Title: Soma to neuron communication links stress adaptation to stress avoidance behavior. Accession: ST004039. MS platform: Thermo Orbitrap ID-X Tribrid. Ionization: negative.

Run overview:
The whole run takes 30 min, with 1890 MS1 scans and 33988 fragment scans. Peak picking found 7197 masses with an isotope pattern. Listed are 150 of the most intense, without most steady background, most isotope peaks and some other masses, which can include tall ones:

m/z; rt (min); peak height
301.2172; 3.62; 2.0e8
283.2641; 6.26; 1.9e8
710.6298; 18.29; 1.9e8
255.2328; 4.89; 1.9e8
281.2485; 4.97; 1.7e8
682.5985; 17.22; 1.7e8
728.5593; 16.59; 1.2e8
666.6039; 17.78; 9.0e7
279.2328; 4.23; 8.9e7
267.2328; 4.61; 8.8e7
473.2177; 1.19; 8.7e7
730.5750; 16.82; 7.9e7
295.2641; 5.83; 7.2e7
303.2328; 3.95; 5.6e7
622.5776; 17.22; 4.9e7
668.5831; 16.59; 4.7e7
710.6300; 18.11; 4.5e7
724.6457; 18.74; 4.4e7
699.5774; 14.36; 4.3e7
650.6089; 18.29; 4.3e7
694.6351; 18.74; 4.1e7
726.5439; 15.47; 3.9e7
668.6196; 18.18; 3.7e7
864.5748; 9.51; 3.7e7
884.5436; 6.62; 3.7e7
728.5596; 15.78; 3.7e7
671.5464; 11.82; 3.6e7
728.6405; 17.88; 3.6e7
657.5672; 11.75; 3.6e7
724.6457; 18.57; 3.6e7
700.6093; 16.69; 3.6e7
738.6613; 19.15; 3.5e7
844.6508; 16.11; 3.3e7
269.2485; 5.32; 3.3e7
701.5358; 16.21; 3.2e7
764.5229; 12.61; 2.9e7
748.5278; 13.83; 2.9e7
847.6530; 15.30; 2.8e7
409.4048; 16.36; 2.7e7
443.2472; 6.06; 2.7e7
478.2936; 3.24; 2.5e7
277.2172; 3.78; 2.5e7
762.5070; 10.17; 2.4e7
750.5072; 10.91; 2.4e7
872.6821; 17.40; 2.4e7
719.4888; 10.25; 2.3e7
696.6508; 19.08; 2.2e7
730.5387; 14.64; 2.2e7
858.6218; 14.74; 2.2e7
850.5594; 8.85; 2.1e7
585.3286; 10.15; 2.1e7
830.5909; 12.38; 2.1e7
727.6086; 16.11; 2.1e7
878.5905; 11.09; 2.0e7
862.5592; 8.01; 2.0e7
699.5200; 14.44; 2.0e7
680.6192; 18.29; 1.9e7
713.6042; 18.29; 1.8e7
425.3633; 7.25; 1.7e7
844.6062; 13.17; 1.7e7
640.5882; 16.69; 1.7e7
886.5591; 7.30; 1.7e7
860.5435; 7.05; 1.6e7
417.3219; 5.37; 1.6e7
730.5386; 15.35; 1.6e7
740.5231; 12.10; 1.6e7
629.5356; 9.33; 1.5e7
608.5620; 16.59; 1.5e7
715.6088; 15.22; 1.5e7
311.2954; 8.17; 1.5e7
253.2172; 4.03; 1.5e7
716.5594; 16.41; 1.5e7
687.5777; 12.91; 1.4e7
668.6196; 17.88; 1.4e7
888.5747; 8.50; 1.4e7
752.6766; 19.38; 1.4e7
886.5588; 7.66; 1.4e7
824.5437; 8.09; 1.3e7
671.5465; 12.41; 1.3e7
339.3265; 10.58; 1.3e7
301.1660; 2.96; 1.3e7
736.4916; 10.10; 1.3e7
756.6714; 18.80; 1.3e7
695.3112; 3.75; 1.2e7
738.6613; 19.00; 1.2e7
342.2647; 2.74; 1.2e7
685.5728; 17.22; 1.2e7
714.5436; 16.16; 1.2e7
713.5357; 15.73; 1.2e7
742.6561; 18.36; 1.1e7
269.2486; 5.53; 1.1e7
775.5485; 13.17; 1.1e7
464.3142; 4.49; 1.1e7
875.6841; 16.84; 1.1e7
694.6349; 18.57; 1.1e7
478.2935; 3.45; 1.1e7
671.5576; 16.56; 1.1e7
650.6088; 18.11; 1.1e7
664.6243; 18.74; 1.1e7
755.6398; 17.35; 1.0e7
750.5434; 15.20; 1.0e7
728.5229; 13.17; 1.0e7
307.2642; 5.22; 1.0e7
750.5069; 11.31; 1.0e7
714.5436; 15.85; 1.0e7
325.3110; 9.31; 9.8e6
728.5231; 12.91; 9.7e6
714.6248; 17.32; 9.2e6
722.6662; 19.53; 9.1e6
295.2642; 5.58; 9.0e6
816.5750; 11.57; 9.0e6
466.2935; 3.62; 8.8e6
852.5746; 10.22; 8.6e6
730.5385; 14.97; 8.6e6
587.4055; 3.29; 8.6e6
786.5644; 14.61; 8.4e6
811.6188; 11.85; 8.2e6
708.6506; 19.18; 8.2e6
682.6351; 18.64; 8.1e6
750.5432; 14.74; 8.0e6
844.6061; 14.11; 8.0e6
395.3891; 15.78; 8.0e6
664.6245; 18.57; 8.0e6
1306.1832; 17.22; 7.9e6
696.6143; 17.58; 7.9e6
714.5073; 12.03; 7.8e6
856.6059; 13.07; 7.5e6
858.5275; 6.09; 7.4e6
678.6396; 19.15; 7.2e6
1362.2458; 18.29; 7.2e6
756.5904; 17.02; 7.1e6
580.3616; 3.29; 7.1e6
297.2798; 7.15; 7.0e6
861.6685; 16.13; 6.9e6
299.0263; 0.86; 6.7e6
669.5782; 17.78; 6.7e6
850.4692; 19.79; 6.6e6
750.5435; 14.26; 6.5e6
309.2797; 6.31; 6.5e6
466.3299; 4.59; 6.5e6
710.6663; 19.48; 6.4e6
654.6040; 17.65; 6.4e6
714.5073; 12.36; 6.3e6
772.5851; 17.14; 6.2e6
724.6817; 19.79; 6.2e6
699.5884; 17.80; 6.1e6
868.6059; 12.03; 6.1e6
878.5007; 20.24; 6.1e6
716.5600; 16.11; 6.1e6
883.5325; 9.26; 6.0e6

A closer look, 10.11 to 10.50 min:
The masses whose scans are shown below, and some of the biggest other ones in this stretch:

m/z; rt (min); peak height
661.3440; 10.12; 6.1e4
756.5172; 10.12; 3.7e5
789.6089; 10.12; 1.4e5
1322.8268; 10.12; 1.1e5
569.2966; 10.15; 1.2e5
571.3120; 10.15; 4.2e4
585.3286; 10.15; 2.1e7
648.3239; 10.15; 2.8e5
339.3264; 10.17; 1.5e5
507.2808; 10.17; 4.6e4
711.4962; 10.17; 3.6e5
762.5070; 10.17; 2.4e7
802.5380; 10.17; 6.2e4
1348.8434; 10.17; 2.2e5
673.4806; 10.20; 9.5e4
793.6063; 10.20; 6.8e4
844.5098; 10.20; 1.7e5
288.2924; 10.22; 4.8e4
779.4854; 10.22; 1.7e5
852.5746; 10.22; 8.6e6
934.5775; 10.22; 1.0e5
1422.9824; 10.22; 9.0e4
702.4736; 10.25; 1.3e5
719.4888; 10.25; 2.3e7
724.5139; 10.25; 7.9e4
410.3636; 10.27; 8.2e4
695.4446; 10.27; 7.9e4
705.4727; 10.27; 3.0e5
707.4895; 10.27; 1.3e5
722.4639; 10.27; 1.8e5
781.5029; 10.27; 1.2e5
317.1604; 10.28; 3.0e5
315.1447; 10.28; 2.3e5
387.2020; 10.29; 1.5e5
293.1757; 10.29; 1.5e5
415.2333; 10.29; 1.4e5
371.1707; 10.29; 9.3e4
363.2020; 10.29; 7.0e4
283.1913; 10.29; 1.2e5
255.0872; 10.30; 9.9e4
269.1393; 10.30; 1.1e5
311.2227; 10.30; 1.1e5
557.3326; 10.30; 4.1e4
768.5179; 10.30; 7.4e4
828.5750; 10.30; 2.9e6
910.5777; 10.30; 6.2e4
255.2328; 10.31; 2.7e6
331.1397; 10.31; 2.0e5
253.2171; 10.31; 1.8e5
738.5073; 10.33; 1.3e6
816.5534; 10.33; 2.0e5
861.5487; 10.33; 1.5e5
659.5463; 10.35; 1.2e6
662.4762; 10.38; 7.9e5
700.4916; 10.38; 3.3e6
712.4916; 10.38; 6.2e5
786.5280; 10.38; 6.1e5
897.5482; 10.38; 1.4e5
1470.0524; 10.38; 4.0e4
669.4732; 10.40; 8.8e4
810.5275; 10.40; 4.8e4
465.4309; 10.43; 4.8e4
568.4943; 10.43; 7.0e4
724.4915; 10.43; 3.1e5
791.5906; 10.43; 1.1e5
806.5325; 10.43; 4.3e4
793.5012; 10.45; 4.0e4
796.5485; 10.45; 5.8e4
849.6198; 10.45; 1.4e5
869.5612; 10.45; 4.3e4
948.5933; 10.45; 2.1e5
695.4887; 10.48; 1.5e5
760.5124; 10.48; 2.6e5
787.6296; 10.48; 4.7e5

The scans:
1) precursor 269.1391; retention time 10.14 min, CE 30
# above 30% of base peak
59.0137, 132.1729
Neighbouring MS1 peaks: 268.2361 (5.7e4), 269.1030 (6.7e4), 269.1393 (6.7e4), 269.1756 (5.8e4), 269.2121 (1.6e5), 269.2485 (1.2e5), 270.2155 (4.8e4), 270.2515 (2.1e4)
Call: Tentative composition C14H21O5-. This scan alone may not settle the call. The spectrum may be mixed.
Assigned peaks:
  59.0137: C2H3O2-

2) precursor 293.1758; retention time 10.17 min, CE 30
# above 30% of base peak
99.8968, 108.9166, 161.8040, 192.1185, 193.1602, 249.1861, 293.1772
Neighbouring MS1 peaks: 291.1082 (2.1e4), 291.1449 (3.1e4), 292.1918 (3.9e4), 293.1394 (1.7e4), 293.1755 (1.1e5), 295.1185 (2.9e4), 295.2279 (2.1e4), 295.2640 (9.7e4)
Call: Tentative composition C17H25O4-.

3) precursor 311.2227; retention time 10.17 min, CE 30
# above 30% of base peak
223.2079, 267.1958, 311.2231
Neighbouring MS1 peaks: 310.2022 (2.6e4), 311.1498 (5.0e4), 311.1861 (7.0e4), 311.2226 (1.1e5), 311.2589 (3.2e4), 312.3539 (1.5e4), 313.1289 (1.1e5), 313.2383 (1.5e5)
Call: Composition C18H31O4-; not identified further. This scan alone may not settle the call. The spectrum may be mixed.

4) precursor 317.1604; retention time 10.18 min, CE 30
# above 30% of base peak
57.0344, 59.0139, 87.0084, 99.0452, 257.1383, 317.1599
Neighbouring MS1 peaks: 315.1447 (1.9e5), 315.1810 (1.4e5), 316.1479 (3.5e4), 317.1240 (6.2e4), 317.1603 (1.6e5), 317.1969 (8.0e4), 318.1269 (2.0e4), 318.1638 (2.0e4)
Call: Composition C15H25O7-; not identified further.
Assigned peaks:
  57.0344: C3H5O-
  59.0139: C2H3O2-
  87.0084: C3H3O3-
  99.0452: C5H7O2-
  317.1599: C15H25O7- (precursor)

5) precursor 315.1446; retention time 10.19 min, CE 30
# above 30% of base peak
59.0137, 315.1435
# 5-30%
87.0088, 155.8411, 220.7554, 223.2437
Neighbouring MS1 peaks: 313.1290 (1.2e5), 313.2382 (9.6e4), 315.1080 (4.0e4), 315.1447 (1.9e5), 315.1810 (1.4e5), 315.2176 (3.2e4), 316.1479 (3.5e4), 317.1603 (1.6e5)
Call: Tentative composition C15H23O7-. The spectrum may be mixed.
Assigned peaks:
  59.0137: C2H3O2-
  87.0088: C3H3O3-
  315.1435: C15H23O7- (precursor)

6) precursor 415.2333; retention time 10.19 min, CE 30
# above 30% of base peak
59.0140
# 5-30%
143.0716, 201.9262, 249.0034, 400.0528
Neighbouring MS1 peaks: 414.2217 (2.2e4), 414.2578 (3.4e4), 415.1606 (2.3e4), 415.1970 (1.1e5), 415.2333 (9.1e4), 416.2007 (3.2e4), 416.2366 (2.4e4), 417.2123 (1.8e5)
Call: Composition C21H35O8-; not identified further. This scan alone may not settle the call. The spectrum may be mixed.
Assigned peaks:
  59.0140: C2H3O2-
  143.0716: C7H11O3-

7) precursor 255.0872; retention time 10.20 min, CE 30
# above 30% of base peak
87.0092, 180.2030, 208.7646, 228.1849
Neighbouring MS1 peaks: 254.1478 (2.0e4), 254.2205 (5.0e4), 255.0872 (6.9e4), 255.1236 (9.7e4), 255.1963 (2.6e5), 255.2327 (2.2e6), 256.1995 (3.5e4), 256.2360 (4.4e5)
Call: Composition C12H15O6-; not identified further. The spectrum may be mixed.

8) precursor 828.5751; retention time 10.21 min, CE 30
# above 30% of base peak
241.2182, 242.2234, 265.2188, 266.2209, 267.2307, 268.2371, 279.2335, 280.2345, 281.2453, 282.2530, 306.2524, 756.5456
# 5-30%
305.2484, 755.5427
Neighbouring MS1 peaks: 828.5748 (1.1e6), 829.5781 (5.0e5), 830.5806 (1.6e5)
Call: Tentative composition C45H83NO10P-.

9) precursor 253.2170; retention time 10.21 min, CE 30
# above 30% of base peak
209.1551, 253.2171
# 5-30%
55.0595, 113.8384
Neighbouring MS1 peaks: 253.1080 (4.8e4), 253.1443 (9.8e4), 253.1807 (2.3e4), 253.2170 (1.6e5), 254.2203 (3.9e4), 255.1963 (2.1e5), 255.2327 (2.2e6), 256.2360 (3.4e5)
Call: Composition C16H29O2-; not identified further. May be an in-source fragment.
Assigned peaks:
  209.1551: C13H21O2-
  253.2171: C16H29O2- (precursor)

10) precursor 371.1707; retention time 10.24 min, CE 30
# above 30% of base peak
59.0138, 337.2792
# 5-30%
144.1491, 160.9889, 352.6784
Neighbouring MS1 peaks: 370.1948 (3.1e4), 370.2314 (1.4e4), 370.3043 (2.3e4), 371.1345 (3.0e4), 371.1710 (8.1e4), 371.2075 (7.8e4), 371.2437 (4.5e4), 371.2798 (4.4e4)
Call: Tentative composition C18H27O8-. Some main peaks are unassigned, so the spectrum may be mixed. The spectrum may be mixed.

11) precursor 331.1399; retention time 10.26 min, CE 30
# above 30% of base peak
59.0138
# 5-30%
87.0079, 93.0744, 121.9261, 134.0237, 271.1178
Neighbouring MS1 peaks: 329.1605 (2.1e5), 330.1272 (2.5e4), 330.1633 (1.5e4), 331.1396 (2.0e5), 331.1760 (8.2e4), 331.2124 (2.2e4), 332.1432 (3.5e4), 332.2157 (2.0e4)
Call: Composition C15H23O8-; not identified further.
Assigned peaks:
  59.0138: C2H3O2-
  87.0079: C3H3O3-
  271.1178: C13H19O6-

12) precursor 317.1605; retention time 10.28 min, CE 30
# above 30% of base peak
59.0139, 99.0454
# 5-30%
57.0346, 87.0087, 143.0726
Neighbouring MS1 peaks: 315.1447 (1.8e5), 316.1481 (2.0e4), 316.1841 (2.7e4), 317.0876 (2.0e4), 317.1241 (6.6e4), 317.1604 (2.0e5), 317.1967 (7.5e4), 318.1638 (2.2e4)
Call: Composition C15H25O7-; not identified further.
Assigned peaks:
  57.0346: C3H5O-
  59.0139: C2H3O2-
  87.0087: C3H3O3-
  99.0454: C5H7O2-

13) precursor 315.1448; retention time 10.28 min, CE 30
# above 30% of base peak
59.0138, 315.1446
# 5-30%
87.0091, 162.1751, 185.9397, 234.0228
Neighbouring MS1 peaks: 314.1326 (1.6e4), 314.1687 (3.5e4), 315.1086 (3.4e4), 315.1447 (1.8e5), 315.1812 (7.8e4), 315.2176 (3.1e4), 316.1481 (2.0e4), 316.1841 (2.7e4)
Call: Tentative composition C15H23O7-. This scan alone may not settle the call.
Assigned peaks:
  59.0138: C2H3O2-
  87.0091: C3H3O3-
  315.1446: C15H23O7- (precursor)

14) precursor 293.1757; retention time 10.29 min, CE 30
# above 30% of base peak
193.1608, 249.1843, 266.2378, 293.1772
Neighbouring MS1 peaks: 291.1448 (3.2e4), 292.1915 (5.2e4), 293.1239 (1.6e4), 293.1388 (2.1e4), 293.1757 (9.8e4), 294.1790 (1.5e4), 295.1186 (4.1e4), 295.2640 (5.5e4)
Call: C17H25O4-; most likely C17H26O4 as [M-H]-. No structure assigned.

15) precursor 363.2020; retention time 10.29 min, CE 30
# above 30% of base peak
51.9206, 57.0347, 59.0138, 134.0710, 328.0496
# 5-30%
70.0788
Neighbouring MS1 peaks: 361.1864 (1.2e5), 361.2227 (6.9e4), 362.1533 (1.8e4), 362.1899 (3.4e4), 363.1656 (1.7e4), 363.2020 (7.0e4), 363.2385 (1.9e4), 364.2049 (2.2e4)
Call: Composition C17H31O8-; not identified further. This scan alone may not settle the call.
Assigned peaks:
  57.0347: C3H5O-
  59.0138: C2H3O2-

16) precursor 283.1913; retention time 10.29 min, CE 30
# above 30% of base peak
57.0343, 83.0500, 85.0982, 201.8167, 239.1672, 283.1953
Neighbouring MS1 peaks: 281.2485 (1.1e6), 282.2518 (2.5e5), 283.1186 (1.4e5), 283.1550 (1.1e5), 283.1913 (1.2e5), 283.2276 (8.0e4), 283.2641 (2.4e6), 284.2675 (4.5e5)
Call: Tentative composition C16H27O4-. The spectrum may be mixed.

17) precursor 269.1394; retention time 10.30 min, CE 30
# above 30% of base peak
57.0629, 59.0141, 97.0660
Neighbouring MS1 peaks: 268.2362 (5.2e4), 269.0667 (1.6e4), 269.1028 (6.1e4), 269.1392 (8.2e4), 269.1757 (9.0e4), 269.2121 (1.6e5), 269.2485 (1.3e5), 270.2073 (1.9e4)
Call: Tentative composition C14H21O5-. This scan alone may not settle the call. The spectrum may be mixed.
Assigned peaks:
  59.0141: C2H3O2-
  97.0660: C6H9O-

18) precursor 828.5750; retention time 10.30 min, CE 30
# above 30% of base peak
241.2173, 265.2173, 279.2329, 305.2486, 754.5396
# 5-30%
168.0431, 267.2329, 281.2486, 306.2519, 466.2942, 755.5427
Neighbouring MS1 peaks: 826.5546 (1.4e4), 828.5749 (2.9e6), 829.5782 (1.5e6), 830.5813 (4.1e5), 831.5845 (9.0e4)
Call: Lipid: PC 35:3 (C43H80NO8P, [M+CH3COO]-).
Assigned peaks:
  168.0431: C4H11NO4P-
  241.2173: C15H29O2-
  265.2173: C17H29O2-
  267.2329: C17H31O2-
  279.2329: C18H31O2-
  281.2486: C18H33O2-
  305.2486: C20H33O2-
  466.2942: C22H45NO7P-
  754.5396: C42H77NO8P-

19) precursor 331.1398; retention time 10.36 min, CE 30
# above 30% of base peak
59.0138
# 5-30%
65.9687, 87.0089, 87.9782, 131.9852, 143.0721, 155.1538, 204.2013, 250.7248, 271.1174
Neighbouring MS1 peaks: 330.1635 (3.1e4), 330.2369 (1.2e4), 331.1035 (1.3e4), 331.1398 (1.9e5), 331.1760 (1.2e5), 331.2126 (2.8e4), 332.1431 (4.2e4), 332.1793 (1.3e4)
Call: Composition C15H23O8-; not identified further.
Assigned peaks:
  59.0138: C2H3O2-
  87.0089: C3H3O3-
  143.0721: C7H11O3-

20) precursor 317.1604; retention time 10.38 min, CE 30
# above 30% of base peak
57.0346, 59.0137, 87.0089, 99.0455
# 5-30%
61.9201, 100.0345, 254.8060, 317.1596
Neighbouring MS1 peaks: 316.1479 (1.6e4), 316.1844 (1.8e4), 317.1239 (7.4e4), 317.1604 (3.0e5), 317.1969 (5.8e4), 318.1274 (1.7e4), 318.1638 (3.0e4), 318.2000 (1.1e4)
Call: Composition C15H25O7-; not identified further.
Assigned peaks:
  57.0346: C3H5O-
  59.0137: C2H3O2-
  87.0089: C3H3O3-
  99.0455: C5H7O2-
  317.1596: C15H25O7- (precursor)

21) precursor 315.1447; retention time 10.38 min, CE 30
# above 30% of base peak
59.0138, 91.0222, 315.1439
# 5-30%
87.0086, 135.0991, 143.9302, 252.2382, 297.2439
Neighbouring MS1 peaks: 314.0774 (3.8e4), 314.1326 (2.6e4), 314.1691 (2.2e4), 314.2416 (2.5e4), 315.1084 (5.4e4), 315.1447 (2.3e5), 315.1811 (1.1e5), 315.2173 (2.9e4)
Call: Tentative composition C15H23O7-. This scan alone may not settle the call.

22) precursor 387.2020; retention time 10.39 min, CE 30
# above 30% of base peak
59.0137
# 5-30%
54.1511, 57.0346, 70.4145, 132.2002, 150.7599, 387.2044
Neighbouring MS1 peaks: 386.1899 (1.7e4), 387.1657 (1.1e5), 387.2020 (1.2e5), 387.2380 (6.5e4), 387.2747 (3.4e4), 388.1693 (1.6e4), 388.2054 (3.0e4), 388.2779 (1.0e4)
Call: Composition C19H31O8-; not identified further. The spectrum may be mixed.
Assigned peaks:
  57.0346: C3H5O-
  59.0137: C2H3O2-
  387.2044: C19H31O8- (precursor)

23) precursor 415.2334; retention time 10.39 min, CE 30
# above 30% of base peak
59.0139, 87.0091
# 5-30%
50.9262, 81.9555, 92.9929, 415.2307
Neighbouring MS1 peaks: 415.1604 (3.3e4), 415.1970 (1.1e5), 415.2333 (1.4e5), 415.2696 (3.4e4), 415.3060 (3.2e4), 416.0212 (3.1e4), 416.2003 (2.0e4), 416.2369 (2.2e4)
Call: Tentative composition C21H35O8-. The spectrum may be mixed.
Assigned peaks:
  59.0139: C2H3O2-
  87.0091: C3H3O3-
  415.2307: C21H35O8- (precursor)

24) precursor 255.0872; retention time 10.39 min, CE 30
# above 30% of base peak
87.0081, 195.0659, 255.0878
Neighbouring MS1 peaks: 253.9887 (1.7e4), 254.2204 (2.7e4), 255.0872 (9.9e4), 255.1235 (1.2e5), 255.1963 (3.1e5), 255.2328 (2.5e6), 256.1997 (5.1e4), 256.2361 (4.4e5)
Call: Composition C12H15O6-; not identified further.
Assigned peaks:
  87.0081: C3H3O3-
  195.0659: C10H11O4-
  255.0878: C12H15O6- (precursor)

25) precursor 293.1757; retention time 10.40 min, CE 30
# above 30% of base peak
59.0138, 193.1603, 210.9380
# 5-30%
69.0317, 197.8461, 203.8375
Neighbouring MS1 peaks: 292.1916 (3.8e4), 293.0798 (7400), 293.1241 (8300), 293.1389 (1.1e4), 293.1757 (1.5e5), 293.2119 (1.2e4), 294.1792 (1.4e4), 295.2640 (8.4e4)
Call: Tentative composition C17H25O4-.
Assigned peaks:
  59.0138: C2H3O2-
  193.1603: C13H21O-

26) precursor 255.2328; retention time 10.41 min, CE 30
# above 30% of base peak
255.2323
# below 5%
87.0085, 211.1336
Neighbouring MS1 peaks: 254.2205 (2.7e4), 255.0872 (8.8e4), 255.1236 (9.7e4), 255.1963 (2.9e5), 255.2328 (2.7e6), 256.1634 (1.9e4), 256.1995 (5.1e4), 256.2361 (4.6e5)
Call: Tentative composition C16H31O2-. This scan alone may not settle the call.

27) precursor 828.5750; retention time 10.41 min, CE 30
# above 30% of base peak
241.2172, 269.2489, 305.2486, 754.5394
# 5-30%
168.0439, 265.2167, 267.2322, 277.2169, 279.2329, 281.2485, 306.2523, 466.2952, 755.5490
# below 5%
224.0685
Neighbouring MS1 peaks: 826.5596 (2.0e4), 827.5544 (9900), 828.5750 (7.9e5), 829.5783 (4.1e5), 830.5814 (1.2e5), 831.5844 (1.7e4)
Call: phosphatidylcholine; PC 35:3; C43H80NO8P; [M+CH3COO]-.
Assigned peaks:
  168.0439: C4H11NO4P-
  224.0685: C7H15NO5P-
  241.2172: C15H29O2-
  265.2167: C17H29O2-
  267.2322: C17H31O2-
  269.2489: C17H33O2-
  277.2169: C18H29O2-
  279.2329: C18H31O2-
  281.2485: C18H33O2-
  305.2486: C20H33O2-
  754.5394: C42H77NO8P-

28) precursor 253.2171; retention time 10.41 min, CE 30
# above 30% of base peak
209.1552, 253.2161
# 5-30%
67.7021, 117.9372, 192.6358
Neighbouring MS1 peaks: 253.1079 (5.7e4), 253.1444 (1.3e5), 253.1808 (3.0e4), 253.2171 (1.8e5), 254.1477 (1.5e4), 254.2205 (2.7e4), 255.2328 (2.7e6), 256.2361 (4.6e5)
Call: Composition C16H29O2-; not identified further. This scan alone may not settle the call. The spectrum may be mixed.
Assigned peaks:
  209.1552: C13H21O2-
  253.2161: C16H29O2- (precursor)

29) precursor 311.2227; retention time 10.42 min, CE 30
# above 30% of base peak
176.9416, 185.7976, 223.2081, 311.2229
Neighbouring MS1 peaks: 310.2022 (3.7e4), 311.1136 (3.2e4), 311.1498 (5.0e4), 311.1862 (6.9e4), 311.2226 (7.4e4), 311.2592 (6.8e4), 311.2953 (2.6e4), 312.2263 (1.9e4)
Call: Composition C18H31O4-; not identified further. This scan alone may not settle the call. The spectrum may be mixed.

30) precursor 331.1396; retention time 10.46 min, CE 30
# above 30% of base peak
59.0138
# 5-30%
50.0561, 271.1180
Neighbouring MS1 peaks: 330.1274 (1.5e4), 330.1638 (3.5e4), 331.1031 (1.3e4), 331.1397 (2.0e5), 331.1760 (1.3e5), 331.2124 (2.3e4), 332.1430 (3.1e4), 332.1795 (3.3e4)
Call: Composition C15H23O8-; not identified further.
Assigned peaks:
  59.0138: C2H3O2-
  271.1180: C13H19O6-

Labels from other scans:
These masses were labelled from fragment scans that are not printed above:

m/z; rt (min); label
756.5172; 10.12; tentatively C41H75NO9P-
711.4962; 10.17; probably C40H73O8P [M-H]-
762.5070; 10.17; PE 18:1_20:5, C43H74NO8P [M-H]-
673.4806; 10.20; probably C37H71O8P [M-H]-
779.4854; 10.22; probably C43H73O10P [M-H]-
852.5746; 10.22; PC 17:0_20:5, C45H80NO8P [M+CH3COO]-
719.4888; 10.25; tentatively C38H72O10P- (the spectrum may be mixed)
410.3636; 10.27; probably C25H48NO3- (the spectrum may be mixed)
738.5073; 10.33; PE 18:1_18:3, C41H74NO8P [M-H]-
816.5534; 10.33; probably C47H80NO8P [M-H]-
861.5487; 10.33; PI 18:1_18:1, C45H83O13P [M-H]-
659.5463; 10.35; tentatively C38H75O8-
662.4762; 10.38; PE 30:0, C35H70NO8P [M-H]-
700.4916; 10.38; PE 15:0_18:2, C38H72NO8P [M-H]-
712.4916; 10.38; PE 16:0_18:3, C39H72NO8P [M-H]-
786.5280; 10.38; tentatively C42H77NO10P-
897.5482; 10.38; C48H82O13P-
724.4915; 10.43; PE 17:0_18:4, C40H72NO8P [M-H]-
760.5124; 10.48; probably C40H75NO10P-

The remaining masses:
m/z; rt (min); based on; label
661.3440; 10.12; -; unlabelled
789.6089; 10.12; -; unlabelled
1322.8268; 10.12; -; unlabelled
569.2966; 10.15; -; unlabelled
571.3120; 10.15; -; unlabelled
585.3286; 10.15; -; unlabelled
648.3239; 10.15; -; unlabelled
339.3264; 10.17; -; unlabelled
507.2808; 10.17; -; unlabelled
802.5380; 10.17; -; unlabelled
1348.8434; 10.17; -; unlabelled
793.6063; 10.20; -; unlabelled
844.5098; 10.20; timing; probably [M-H+CH3COONa]- of the molecule that gives 762.5070 (PE 18:1_20:5)
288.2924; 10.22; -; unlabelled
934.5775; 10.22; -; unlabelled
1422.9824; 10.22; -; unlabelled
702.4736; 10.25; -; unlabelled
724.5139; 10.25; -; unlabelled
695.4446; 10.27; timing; probably [M+Cl]- of the molecule that gives 719.4888 (tentatively C36H69O8P)
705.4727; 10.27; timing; probably [M+HCOO]- of the molecule that gives 719.4888 (tentatively C36H69O8P)
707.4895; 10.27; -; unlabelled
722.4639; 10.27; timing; probably [M+NO3]- of the molecule that gives 719.4888 (tentatively C36H69O8P)
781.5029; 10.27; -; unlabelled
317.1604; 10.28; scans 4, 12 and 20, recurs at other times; C15H25O7- (perhaps background, or a peak's tail)
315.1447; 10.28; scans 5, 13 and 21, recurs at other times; tentatively C15H23O7- (the spectrum may be mixed) (perhaps background, or a peak's tail)
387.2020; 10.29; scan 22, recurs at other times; C19H31O8- (the spectrum may be mixed) (perhaps background, or a peak's tail)
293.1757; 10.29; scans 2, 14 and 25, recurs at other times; probably C17H26O4 [M-H]- (perhaps background, or a peak's tail)
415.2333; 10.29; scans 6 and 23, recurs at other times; probably C21H35O8- (the spectrum may be mixed) (perhaps background, or a peak's tail)
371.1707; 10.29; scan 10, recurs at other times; tentatively C18H27O8- (the spectrum may be mixed) (perhaps background, or a peak's tail)
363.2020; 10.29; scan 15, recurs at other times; probably C17H31O8- (perhaps background, or a peak's tail)
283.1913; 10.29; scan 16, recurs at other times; tentatively C16H27O4- (the spectrum may be mixed) (perhaps background, or a peak's tail)
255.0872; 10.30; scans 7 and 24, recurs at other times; probably C12H15O6- (the spectrum may be mixed) (perhaps background, or a peak's tail)
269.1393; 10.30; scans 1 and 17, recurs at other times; tentatively C14H21O5- (the spectrum may be mixed) (perhaps background, or a peak's tail)
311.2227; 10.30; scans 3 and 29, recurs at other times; probably C18H31O4- (the spectrum may be mixed) (perhaps background, or a peak's tail)
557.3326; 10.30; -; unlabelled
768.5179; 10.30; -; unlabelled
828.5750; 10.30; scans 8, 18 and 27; PC 35:3, C43H80NO8P [M+CH3COO]-
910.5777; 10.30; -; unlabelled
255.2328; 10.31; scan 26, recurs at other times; tentatively C16H31O2- (perhaps background, or a peak's tail)
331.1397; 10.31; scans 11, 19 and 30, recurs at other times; C15H23O8- (perhaps background, or a peak's tail)
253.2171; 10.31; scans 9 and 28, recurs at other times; C16H29O2- (perhaps background, or a peak's tail)
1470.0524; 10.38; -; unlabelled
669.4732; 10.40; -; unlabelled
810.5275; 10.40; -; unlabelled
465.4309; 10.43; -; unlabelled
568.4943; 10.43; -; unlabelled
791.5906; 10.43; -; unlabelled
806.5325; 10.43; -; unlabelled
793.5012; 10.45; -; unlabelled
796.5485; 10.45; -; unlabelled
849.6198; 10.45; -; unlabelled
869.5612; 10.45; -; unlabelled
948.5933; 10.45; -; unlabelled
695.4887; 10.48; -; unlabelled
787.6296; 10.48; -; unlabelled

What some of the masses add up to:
- At 10.17 min, 2 masses probably come from one molecule, PE 18:1_20:5 (C43H74NO8P): 762.5070 [M-H]- and 844.5098 [M-H+CH3COONa]-.
- At 10.25 min, 4 masses probably come from one molecule, C36H69O8P: 719.4888 [M+CH3COO]-, 705.4727 [M+HCOO]-, 695.4446 [M+Cl]- and 722.4639 [M+NO3]-.